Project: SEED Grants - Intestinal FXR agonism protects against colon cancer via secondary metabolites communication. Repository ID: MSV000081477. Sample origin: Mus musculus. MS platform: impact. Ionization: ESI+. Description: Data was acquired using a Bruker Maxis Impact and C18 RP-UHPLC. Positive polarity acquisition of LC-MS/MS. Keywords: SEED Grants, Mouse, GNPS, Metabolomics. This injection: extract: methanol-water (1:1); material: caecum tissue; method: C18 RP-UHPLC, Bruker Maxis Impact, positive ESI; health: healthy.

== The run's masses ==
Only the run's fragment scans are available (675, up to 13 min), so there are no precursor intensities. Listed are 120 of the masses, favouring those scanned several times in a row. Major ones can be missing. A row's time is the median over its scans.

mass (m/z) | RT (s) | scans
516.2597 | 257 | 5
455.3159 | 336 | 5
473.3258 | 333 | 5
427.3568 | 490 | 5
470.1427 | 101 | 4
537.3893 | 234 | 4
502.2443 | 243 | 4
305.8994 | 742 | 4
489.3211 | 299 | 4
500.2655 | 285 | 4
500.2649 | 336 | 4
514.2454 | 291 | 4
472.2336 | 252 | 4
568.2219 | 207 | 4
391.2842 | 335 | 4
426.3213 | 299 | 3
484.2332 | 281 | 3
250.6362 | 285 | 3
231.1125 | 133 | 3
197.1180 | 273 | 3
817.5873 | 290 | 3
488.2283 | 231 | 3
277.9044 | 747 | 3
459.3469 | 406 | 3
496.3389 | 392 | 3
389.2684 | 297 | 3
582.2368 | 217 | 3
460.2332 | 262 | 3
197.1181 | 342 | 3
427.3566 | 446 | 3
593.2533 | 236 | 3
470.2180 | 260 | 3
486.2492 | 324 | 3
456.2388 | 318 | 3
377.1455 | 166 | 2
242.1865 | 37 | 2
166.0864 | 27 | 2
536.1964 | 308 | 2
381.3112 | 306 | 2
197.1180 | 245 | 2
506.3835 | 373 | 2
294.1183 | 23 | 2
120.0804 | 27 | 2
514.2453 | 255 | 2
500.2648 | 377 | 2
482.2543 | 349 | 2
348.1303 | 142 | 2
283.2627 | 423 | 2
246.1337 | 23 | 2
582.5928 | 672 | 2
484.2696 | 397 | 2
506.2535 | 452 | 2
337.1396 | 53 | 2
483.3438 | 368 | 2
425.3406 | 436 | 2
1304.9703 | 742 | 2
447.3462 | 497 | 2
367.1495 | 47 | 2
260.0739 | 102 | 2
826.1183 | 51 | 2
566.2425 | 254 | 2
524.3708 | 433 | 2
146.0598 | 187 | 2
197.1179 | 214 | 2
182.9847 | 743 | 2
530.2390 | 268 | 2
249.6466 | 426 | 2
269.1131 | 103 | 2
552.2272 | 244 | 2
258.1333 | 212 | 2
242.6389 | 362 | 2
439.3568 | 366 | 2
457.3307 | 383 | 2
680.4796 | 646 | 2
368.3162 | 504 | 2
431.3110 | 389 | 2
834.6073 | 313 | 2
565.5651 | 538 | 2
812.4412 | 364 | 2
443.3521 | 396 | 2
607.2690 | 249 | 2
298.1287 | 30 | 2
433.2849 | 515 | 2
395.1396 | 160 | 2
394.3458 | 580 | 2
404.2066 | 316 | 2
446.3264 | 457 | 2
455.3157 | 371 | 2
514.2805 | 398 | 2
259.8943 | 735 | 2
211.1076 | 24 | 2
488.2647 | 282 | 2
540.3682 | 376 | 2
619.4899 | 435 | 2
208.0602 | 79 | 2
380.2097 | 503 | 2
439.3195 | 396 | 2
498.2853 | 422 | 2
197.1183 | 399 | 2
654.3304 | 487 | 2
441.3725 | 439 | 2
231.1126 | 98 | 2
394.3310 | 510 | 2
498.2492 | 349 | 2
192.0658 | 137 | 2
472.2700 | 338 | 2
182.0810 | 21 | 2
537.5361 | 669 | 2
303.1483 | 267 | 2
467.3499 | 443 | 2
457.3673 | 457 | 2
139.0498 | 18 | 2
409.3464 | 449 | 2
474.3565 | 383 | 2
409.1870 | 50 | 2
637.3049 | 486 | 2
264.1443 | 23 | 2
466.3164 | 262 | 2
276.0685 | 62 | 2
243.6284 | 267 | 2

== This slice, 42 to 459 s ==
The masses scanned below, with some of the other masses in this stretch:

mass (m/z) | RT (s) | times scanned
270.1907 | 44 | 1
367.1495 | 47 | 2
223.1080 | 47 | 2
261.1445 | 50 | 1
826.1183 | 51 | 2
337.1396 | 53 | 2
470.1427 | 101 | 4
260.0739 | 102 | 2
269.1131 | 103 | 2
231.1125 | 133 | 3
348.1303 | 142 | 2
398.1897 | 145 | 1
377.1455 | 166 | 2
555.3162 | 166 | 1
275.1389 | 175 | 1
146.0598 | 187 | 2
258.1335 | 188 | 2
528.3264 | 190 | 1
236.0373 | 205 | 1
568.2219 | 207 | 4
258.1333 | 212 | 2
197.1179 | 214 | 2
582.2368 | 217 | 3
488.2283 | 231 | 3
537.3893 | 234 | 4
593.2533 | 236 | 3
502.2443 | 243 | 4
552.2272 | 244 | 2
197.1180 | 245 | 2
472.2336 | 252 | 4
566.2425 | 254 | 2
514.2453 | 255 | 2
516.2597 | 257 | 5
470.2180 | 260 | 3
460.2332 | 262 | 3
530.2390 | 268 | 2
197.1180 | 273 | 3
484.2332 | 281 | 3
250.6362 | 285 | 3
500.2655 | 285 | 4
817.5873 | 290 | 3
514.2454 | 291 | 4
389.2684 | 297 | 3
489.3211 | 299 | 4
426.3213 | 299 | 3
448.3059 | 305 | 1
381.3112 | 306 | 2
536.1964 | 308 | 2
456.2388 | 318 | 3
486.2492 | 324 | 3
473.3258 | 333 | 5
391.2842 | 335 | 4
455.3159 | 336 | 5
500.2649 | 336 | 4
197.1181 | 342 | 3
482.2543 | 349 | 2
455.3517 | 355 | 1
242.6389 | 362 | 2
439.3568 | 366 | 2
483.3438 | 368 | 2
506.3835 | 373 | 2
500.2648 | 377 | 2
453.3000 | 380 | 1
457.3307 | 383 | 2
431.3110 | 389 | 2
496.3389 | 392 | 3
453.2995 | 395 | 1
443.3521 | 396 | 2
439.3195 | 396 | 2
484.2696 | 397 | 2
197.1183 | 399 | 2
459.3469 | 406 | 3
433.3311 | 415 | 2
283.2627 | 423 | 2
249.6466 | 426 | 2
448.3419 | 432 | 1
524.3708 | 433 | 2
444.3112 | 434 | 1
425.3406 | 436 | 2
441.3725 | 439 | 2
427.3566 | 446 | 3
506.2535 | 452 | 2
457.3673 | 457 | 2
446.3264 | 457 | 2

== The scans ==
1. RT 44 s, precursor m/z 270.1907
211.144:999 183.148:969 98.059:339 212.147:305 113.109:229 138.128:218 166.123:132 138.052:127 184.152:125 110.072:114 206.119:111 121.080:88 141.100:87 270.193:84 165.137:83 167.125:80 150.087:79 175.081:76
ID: Likely formula C12H23N5O2 ([M+H]+, ion C12H24N5O2+). This scan alone may not settle the call.
Annotated peaks: 98.059 = C5H8NO+ (loss of C7H16N4O) | 138.128 = C9H16N+ (loss of C3H8N4O2) | 183.148 = C10H19N2O+ (loss of C2H5N3O) | 211.144 = C11H19N2O2+ (loss of CH5N3) | 270.193 = C12H24N5O2+ (precursor)
Structure candidates for C12H23N5O2 [M+H]+, most likely first: cyclo(L-Leu-Arg), CC(C)CC1NC(=O)C(CCCNC(=N)N)NC1=O: 0.28 | CCC(C)C1NC(=O)C(CCCNC(=N)N)NC1=O (in silico): 0.03 | none of these: 0.69

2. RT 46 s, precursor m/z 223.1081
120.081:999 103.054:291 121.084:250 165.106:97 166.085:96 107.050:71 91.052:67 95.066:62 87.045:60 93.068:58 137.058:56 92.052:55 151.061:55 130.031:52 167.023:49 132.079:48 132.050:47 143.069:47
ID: Likely formula C11H14N2O3 ([M+H]+, ion C11H15N2O3+). Likely class: Carboxylic acids and derivatives.
Annotated peaks: 87.045 = C4H7O2+ (loss of C7H8N2O) | 103.054 = C8H7+ (loss of C3H8N2O3) | 107.050 = C7H7O+ (loss of C4H8N2O2) | 120.081 = C8H10N+ (loss of C3H5NO3) | 143.069 = C7H11O3+ (loss of C4H4N2) | 166.085 = C9H12NO2+ (loss of C2H3NO)
Structure candidates for C11H14N2O3 [M+H]+, most likely first: Glycyl-phenylalanine, NCC(=O)NC(Cc1ccccc1)C(=O)O: 0.38 | none of these: 0.62

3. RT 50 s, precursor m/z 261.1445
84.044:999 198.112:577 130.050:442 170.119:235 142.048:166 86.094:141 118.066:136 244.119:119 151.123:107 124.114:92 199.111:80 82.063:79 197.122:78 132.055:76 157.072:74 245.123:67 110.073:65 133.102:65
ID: Likely formula C11H20N2O5 ([M+H]+, ion C11H21N2O5+). Likely class: Carboxylic acids and derivatives.
Annotated peaks: 84.044 = C4H6NO+ (loss of C7H15NO4) | 130.050 = C5H8NO3+ (loss of C6H13NO2) | 151.123 = C9H15N2+ (loss of C2H6O5) | 198.112 = C10H16NO3+ (loss of CH5NO2)
Structure candidates for C11H20N2O5 [M+H]+, most likely first: gamma-Glutamylleucine, CC(C)CC(NC(=O)CCC(N)C(=O)O)C(=O)O: 0.37 | gamma-Glu-Ile, CCC(C)C(NC(=O)CCC(N)C(=O)O)C(=O)O: 0.22 | Glu-Leu, CC(C)CC(NC(=O)C(N)CCC(=O)O)C(=O)O: 0.03 | none of these: 0.38

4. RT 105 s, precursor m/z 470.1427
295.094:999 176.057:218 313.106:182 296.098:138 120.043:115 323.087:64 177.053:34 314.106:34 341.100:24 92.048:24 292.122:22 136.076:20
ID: Likely formula C20H19N7O7 ([M+H]+, ion C20H20N7O7+).
Annotated peaks: 176.057 = C7H6N5O+ | 295.094 = C14H11N6O2+ (loss of C6H9NO5)
Structure candidates for C20H19N7O7 [M+H]+, most likely first: N=c1nc(O)c2nc(CN(C=O)c3ccc(C(=O)NC(CCC(=O)O)C(=O)O)cc3)cnc2[nH]1: 0.45 | none of these: 0.55

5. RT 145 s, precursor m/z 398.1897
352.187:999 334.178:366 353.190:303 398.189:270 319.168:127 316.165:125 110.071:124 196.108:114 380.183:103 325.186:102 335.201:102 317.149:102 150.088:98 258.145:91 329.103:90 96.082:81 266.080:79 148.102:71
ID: By mass alone: 110.071 C5H8N3+.

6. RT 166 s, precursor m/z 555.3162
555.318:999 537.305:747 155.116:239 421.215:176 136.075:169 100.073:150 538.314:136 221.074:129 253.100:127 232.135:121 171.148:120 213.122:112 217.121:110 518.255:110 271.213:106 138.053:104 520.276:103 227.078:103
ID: Neutral losses: H2O to 537.305.

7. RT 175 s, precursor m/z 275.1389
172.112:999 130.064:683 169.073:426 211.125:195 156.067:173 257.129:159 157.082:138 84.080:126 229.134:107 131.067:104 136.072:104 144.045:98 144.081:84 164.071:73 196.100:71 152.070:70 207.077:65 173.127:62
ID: Likely formula C15H18N2O3 ([M+H]+, ion C15H19N2O3+).
Annotated peaks: 84.080 = C5H10N+ (loss of C10H9NO3) | 130.064 = C9H8N+ (loss of C6H11NO3) | 144.045 = C9H6NO+ (loss of C6H13NO2) | 152.070 = C8H10NO2+ (loss of C7H9NO) | 156.067 = C10H8N2+• | 164.071 = C9H10NO2+ (loss of C6H9NO) | 169.073 = C8H11NO3+• | 172.112 = C12H14N+ (loss of C3H5NO3) | 229.134 = C14H17N2O+ (loss of CH2O2) | 257.129 = C15H17N2O2+ (loss of H2O)

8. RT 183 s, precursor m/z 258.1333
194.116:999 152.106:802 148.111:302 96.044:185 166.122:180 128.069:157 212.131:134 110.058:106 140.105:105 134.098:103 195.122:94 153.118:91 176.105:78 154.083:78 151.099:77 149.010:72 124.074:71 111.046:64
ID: The ion is C12H20NO5+.
Annotated peaks: 96.044 = C5H6NO+ (loss of C7H14O4) | 128.069 = C6H10NO2+ (loss of C6H10O3) | 148.111 = C10H14N+ (loss of C2H6O5) | 152.106 = C9H14NO+ (loss of C3H6O4) | 166.122 = C10H16NO+ (loss of C2H4O4) | 194.116 = C11H16NO2+ (loss of CH2O2 + H2O)

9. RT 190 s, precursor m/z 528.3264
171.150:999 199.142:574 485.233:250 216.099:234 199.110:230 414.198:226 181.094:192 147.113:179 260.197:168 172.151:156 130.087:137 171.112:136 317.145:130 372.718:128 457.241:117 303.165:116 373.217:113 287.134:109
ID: By mass alone: 171.112 C8H15N2O2+, 147.113 C6H15N2O2+, 130.087 C6H12NO2+.

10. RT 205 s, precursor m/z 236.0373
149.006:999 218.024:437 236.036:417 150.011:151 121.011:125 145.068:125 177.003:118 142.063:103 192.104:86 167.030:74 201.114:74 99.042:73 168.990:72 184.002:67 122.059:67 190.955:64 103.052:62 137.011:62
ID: Best ion formula, uncertain: C11H10NO3S+.
Annotated peaks: 121.011 = C7H5S+ (loss of C4H5NO3) | 122.059 = C7H8NO+ (loss of C4H2O2S) | 149.006 = C8H5OS+ (loss of C3H5NO2) | 236.036 = C11H10NO3S+ (precursor)

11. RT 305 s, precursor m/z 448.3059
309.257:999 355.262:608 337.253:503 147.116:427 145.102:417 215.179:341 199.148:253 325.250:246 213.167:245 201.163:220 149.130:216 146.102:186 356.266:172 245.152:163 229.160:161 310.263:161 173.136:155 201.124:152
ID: The ion is C26H42NO5+.
Annotated peaks: 147.116 = C11H15+ | 199.148 = C15H19+ | 201.163 = C15H21+ | 215.179 = C16H23+ | 245.152 = C16H21O2+ | 309.257 = C23H33+ (loss of C3H9NO5) | 337.253 = C24H33O+ | 355.262 = C24H35O2+ (loss of C2H7NO3)

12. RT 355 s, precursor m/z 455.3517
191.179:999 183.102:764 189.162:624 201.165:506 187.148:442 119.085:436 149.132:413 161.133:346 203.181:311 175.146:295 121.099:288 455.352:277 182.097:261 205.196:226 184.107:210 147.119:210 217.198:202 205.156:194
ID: The ion is C30H47O3+.
Annotated peaks: 119.085 = C9H11+ | 149.132 = C11H17+ | 161.133 = C12H17+ | 183.102 = C10H15O3+ | 187.148 = C14H19+ | 189.162 = C14H21+ | 191.179 = C14H23+ | 455.352 = C30H47O3+ (precursor)
Structure candidates, most likely first: Echinocystic acid, CC1(C)CCC2(C(=O)O)C(O)CC3(C)C(=CCC4C5(C)CCC(O)C(C)(C)C5CCC43C)C2C1 as [M+H-H2O]+: 0.22 | Pomolic acid, CC1CCC2(C(=O)O)CCC3(C)C(=CCC4C5(C)CCC(O)C(C)(C)C5CCC43C)C2C1(C)O as [M+H-H2O]+: 0.06 | 3-Hydroxy-11-ursen-28,13-olide, CC1CCC23CCC4(C)C5(C)CCC6C(C)(C)C(O)CCC6(C)C5C=CC4(OC2=O)C3C1C as [M+H]+: 0.05 | none of these: 0.67

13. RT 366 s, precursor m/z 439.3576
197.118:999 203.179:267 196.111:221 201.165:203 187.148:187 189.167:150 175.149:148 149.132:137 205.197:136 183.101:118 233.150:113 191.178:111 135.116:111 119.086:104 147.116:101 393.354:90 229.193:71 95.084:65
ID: Best ion formula, uncertain: C30H47O2+. Some main peaks are unassigned, so the spectrum may be mixed.

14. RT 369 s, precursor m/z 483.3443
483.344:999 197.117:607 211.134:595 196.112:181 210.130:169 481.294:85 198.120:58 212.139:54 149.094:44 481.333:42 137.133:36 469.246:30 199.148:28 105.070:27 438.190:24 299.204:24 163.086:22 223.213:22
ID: Best ion formula, uncertain: C29H48NaO4+. This scan alone may not settle the call.

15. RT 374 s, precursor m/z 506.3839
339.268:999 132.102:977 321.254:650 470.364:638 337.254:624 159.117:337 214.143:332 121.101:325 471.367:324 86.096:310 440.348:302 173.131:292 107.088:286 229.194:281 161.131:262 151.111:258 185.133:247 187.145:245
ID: The ion is C30H52NO5+.

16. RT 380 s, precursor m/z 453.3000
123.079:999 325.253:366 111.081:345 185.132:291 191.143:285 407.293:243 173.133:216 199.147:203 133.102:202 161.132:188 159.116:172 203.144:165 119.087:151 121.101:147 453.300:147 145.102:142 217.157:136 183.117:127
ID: Likely formula C29H40O4 ([M+H]+, ion C29H41O4+).
Annotated peaks: 111.081 = C7H11O+ | 121.101 = C9H13+ | 123.079 = C8H11O+ | 133.102 = C10H13+ | 159.116 = C12H15+ | 161.132 = C12H17+ | 173.133 = C13H17+ | 183.117 = C14H15+ | 185.132 = C14H17+ | 191.143 = C13H19O+ | 199.147 = C15H19+ | 407.293 = C28H39O2+ (loss of CH2O2) | 453.300 = C29H41O4+ (precursor)

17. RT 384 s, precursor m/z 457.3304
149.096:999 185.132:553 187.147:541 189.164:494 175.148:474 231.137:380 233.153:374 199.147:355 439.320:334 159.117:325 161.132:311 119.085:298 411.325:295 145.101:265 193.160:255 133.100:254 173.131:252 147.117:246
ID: The ion is C29H45O4+.
Annotated peaks: 119.085 = C9H11+ | 133.100 = C10H13+ | 145.101 = C11H13+ | 147.117 = C11H15+ | 149.096 = C10H13O+ | 159.117 = C12H15+ | 161.132 = C12H17+ | 173.131 = C13H17+ | 175.148 = C13H19+ | 185.132 = C14H17+ | 187.147 = C14H19+ | 189.164 = C14H21+ | 199.147 = C15H19+ | 231.137 = C15H19O2+ | 233.153 = C15H21O2+ | 411.325 = C28H43O2+ (loss of CH2O2) | 439.320 = C29H43O3+ (loss of H2O)

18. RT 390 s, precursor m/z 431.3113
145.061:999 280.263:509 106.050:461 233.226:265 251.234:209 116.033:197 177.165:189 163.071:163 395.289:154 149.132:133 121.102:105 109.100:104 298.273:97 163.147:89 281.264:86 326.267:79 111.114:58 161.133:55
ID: [M+H]+ of C22H42N2O6; a weak lead is N-3-hydroxy-13-methyl-hexadecanoyl glycyl-serine, CC(C)CCCCCCCCCCCC(O)CC(=O)NCC(=O)NC(CO)C(=O)O or something close to it. Likely class: Carboxylic acids and derivatives.
Annotated peaks: 106.050 = C3H8NO3+ | 109.100 = C8H13+ | 116.033 = C4H6NO3+ | 145.061 = C5H9N2O3+ | 149.132 = C11H17+ | 161.133 = C12H17+ | 163.071 = C5H11N2O4+ | 163.147 = C12H19+ | 233.226 = C17H29+ (loss of C5H14N2O6) | 280.263 = C18H34NO+ (loss of C4H9NO5) | 298.273 = C18H36NO2+ (loss of C4H7NO4) | 326.267 = C19H36NO3+ (loss of C3H7NO3) | 395.289 = C22H39N2O4+ (loss of 2 H2O)

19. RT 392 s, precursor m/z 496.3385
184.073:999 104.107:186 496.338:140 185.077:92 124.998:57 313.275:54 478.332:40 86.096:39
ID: LPC 16:0, C24H50NO7P, [M+H]+; lysophosphatidylcholine by its class-specific fragments.
Annotated peaks: 104.107 = C5H14NO+ | 184.073 = C5H15NO4P+ | 496.338 = C24H51NO7P+ (precursor)

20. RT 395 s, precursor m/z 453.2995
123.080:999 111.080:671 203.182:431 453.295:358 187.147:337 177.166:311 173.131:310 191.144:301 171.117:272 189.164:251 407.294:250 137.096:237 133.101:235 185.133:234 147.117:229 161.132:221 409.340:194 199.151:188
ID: The ion is C29H41O4+.
Annotated peaks: 111.080 = C7H11O+ | 123.080 = C8H11O+ | 133.101 = C10H13+ | 137.096 = C9H13O+ | 147.117 = C11H15+ | 161.132 = C12H17+ | 171.117 = C13H15+ | 173.131 = C13H17+ | 185.133 = C14H17+ | 407.294 = C28H39O2+ (loss of CH2O2) | 453.295 = C29H41O4+ (precursor)

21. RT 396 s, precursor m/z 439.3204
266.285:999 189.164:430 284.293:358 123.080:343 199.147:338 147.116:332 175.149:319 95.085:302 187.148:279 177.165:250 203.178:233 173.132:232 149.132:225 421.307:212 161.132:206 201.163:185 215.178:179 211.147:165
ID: The ion is C29H43O3+.
Annotated peaks: 95.085 = C7H11+ | 123.080 = C8H11O+ | 147.116 = C11H15+ | 149.132 = C11H17+ | 161.132 = C12H17+ | 173.132 = C13H17+ | 187.148 = C14H19+ | 189.164 = C14H21+ | 199.147 = C15H19+ | 201.163 = C15H21+ | 203.178 = C15H23+ | 211.147 = C16H19+ | 421.307 = C29H41O2+ (loss of H2O)

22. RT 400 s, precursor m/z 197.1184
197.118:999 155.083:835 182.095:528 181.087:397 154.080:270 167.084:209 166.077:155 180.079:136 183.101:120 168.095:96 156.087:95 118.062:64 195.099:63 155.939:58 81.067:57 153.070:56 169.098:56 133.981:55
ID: Neutral losses: CH5N to 166.077. By mass alone: 153.070 C12H9+.

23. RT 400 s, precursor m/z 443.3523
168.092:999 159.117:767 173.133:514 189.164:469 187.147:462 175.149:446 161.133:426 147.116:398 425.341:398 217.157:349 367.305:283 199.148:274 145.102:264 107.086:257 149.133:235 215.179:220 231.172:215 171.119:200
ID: The ion is C29H47O3+.
Annotated peaks: 107.086 = C8H11+ | 147.116 = C11H15+ | 149.133 = C11H17+ | 159.117 = C12H15+ | 161.133 = C12H17+ | 187.147 = C14H19+ | 189.164 = C14H21+ | 199.148 = C15H19+ | 215.179 = C16H23+ | 217.157 = C15H21O+ | 425.341 = C29H45O2+ (loss of H2O)
Structure candidates for C29H46O3 [M+H]+, most likely first: 2alpha,3beta,23-trihydroxy-12,17-dien-28-norursane, CC1CCC2=C(C3=CCC4C5(C)CC(O)C(O)C(C)(CO)C5CCC4(C)C3(C)CC2)C1C: 0.08 | CC1(C)CCC2C(=O)CC3(C)C(=CCC4C5(C)CCC(O)C(C)(CO)C5CCC43C)C2C1 (in silico): 0.04 | none of these: 0.88

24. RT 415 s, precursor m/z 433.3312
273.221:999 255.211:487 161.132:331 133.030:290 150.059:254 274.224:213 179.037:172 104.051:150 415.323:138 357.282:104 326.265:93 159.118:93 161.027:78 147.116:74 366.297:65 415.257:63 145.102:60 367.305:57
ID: Likely formula C27H44O4 ([M+H]+, ion C27H45O4+).
Annotated peaks: 147.116 = C11H15+ | 161.132 = C12H17+ | 255.211 = C19H27+ (loss of C8H18O4) | 273.221 = C19H29O+ (loss of C8H16O3)
Structure candidates for C27H44O4 [M+H]+, most likely first: Barbourgenin, CC1C2C(CC3C4CCC5CC(O)CCC5(C)C4CCC32C)OC12CCC(CO)CO2: 0.15 | CC1COC(C2(O)OC3CC4C5CCC6CC(O)CCC6(C)C5CCC4(C)C3C2C)C1: 0.11 | CC1COC2(OC3CC4C5CCC6CC(O)CCC6(C)C5CCC4(C)C3C2C)C(O)C1: 0.09 | CC1COC2(OC3CC4C5CCC6CC(O)CCC6(C)C5CCC4(C)C3C2C)C1CO: 0.04 | none of these: 0.61

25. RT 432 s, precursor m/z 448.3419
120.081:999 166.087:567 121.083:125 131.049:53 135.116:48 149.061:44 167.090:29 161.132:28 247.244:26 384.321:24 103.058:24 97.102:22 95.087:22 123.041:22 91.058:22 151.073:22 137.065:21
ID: The ion is C27H46NO4+.
Annotated peaks: 120.081 = C8H10N+ | 131.049 = C9H7O+ | 135.116 = C10H15+ | 166.087 = C9H12NO2+

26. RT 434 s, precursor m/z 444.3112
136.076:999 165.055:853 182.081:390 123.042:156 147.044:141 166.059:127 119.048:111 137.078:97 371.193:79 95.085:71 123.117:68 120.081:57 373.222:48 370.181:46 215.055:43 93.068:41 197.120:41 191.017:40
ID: [M+H]+ of C27H41NO4. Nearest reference: FA 18:2 amide of tyrosine; the fit is partial.
Annotated peaks: 95.085 = C7H11+ | 123.117 = C9H15+ | 136.076 = C8H10NO+ | 147.044 = C9H7O2+ | 165.055 = C9H9O3+ | 182.081 = C9H12NO3+

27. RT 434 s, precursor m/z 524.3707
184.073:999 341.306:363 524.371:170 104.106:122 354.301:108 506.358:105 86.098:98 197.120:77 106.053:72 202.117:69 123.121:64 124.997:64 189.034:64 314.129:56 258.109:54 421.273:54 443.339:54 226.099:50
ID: LPC 18:0, C26H54NO7P, [M+H]+; lysophosphatidylcholine by its class-specific fragments.
Annotated peaks: 104.106 = C5H14NO+ | 184.073 = C5H15NO4P+ | 258.109 = C8H21NO6P+ | 341.306 = C24H39N+• | 506.358 = C26H53NO6P+ (loss of H2O) | 524.371 = C26H55NO7P+ (precursor)

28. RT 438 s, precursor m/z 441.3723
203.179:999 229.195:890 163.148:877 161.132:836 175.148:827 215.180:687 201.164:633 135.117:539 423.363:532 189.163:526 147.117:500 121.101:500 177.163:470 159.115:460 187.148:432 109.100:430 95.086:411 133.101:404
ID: Neutral formula C30H48O2 ([M+H]+); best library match Soyaspongenol C, SMILES CC1(C)C=CC2(C)CCC3(C)C(=CCC4C5(C)CCC(O)C(C)(CO)C5CCC43C)C2C1.
Annotated peaks: 95.086 = C7H11+ | 109.100 = C8H13+ | 121.101 = C9H13+ | 133.101 = C10H13+ | 135.117 = C10H15+ | 147.117 = C11H15+ | 159.115 = C12H15+ | 161.132 = C12H17+ | 163.148 = C12H19+ | 175.148 = C13H19+ | 177.163 = C13H21+ | 187.148 = C14H19+ | 189.163 = C14H21+ | 201.164 = C15H21+ | 203.179 = C15H23+ | 215.180 = C16H23+ | 229.195 = C17H25+

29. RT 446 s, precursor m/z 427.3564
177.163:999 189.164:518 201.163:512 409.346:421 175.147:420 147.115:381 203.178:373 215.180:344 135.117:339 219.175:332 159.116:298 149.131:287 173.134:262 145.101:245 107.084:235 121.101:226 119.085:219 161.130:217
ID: The ion is C29H47O2+.
Annotated peaks: 107.084 = C8H11+ | 119.085 = C9H11+ | 121.101 = C9H13+ | 135.117 = C10H15+ | 145.101 = C11H13+ | 149.131 = C11H17+ | 159.116 = C12H15+ | 177.163 = C13H21+ | 189.164 = C14H21+ | 201.163 = C15H21+ | 215.180 = C16H23+ | 409.346 = C29H45O+ (loss of H2O)

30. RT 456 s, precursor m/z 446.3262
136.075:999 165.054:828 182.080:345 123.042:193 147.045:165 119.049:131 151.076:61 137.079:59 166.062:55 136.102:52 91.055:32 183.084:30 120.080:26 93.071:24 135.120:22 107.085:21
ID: The ion is C27H44NO4+.
Annotated peaks: 119.049 = C8H7O+ | 136.075 = C8H10NO+ | 151.076 = C9H11O2+ | 165.054 = C9H9O3+ | 182.080 = C9H12NO3+

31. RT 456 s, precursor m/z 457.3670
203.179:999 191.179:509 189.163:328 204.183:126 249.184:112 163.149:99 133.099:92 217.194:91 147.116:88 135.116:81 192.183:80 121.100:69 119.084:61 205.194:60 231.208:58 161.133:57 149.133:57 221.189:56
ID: The ion is C30H49O3+. Likely class: Prenol lipids.
Annotated peaks: 119.084 = C9H11+ | 135.116 = C10H15+ | 147.116 = C11H15+ | 149.133 = C11H17+ | 163.149 = C12H19+ | 189.163 = C14H21+ | 191.179 = C14H23+ | 203.179 = C15H23+ | 205.194 = C15H25+ | 217.194 = C16H25+ | 221.189 = C15H25O+ | 249.184 = C16H25O2+

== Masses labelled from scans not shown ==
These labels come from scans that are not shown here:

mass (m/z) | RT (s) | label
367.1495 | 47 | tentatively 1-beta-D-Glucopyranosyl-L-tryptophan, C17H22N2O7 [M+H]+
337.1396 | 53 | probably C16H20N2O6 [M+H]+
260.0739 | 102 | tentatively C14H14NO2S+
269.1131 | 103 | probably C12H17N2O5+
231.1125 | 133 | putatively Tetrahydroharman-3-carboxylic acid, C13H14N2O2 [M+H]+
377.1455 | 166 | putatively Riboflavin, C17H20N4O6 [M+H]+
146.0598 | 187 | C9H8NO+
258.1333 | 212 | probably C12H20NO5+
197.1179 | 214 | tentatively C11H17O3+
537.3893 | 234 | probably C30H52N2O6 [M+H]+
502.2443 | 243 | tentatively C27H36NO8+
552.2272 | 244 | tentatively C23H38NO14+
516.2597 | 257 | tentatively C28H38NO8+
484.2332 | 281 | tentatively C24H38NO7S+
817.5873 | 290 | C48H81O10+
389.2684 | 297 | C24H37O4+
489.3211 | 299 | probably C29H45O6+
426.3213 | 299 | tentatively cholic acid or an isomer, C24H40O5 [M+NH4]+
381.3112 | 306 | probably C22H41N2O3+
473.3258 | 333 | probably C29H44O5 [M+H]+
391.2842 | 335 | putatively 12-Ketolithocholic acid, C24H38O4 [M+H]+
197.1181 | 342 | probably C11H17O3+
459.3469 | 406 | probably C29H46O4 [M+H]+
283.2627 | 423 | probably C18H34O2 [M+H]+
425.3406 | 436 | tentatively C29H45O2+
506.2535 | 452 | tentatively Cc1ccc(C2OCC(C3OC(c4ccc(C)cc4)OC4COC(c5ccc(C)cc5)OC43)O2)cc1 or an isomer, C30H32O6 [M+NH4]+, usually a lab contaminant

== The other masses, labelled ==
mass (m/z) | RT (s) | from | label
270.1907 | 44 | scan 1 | probably C12H23N5O2 [M+H]+
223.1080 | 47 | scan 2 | probably C11H14N2O3 [M+H]+
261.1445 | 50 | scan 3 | probably C11H20N2O5 [M+H]+
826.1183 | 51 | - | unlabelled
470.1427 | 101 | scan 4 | probably C20H19N7O7 [M+H]+
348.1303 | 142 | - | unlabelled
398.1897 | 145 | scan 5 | unlabelled
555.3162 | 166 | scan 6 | unlabelled
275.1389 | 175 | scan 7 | probably C15H18N2O3 [M+H]+
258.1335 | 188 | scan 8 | C12H20NO5+
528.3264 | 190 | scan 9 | unlabelled
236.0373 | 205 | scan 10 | tentatively C11H10NO3S+
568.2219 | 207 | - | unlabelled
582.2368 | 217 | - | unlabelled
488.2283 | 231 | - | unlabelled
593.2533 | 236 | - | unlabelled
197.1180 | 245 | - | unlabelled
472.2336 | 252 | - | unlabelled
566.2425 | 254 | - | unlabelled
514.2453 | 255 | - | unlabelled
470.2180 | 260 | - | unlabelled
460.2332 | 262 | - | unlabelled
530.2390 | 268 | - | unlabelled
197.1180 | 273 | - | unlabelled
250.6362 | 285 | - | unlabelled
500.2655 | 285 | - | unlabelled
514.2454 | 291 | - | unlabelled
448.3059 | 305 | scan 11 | C26H42NO5+
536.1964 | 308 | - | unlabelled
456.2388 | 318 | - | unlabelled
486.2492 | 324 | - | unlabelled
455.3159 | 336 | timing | probably [M+H-H2O]+ of the molecule that gives 473.3258 (C29H44O5)
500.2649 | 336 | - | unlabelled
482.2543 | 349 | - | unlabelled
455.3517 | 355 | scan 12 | C30H47O3+
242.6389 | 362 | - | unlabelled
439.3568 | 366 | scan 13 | tentatively C30H47O2+ (the spectrum may be mixed)
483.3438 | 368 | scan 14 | tentatively C29H48NaO4+
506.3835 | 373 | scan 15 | probably C30H52NO5+
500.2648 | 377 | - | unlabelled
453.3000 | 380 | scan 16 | probably C29H40O4 [M+H]+
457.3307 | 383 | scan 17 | C29H45O4+
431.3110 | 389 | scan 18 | tentatively N-3-hydroxy-13-methyl-hexadecanoyl glycyl-serine or an isomer, C22H42N2O6 [M+H]+
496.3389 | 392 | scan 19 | LPC 16:0, C24H50NO7P [M+H]+
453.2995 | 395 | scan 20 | C29H41O4+
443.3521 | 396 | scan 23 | C29H47O3+
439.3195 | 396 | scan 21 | C29H43O3+
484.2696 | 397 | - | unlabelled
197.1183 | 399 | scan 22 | unlabelled
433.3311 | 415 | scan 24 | probably C27H44O4 [M+H]+
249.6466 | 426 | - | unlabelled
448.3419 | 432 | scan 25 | C27H46NO4+
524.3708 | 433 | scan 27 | LPC 18:0, C26H54NO7P [M+H]+
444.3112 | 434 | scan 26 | tentatively FA 18:2 amide of tyrosine or an isomer, C27H41NO4 [M+H]+
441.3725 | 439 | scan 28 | putatively Soyaspongenol C, C30H48O2 [M+H]+
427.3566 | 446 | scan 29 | C29H47O2+
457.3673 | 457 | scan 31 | C30H49O3+
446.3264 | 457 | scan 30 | C27H44NO4+

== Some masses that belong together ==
- At 333 s, 2 masses probably come from one molecule, C29H44O5: 473.3258 [M+H]+ and 455.3159 [M+H-H2O]+.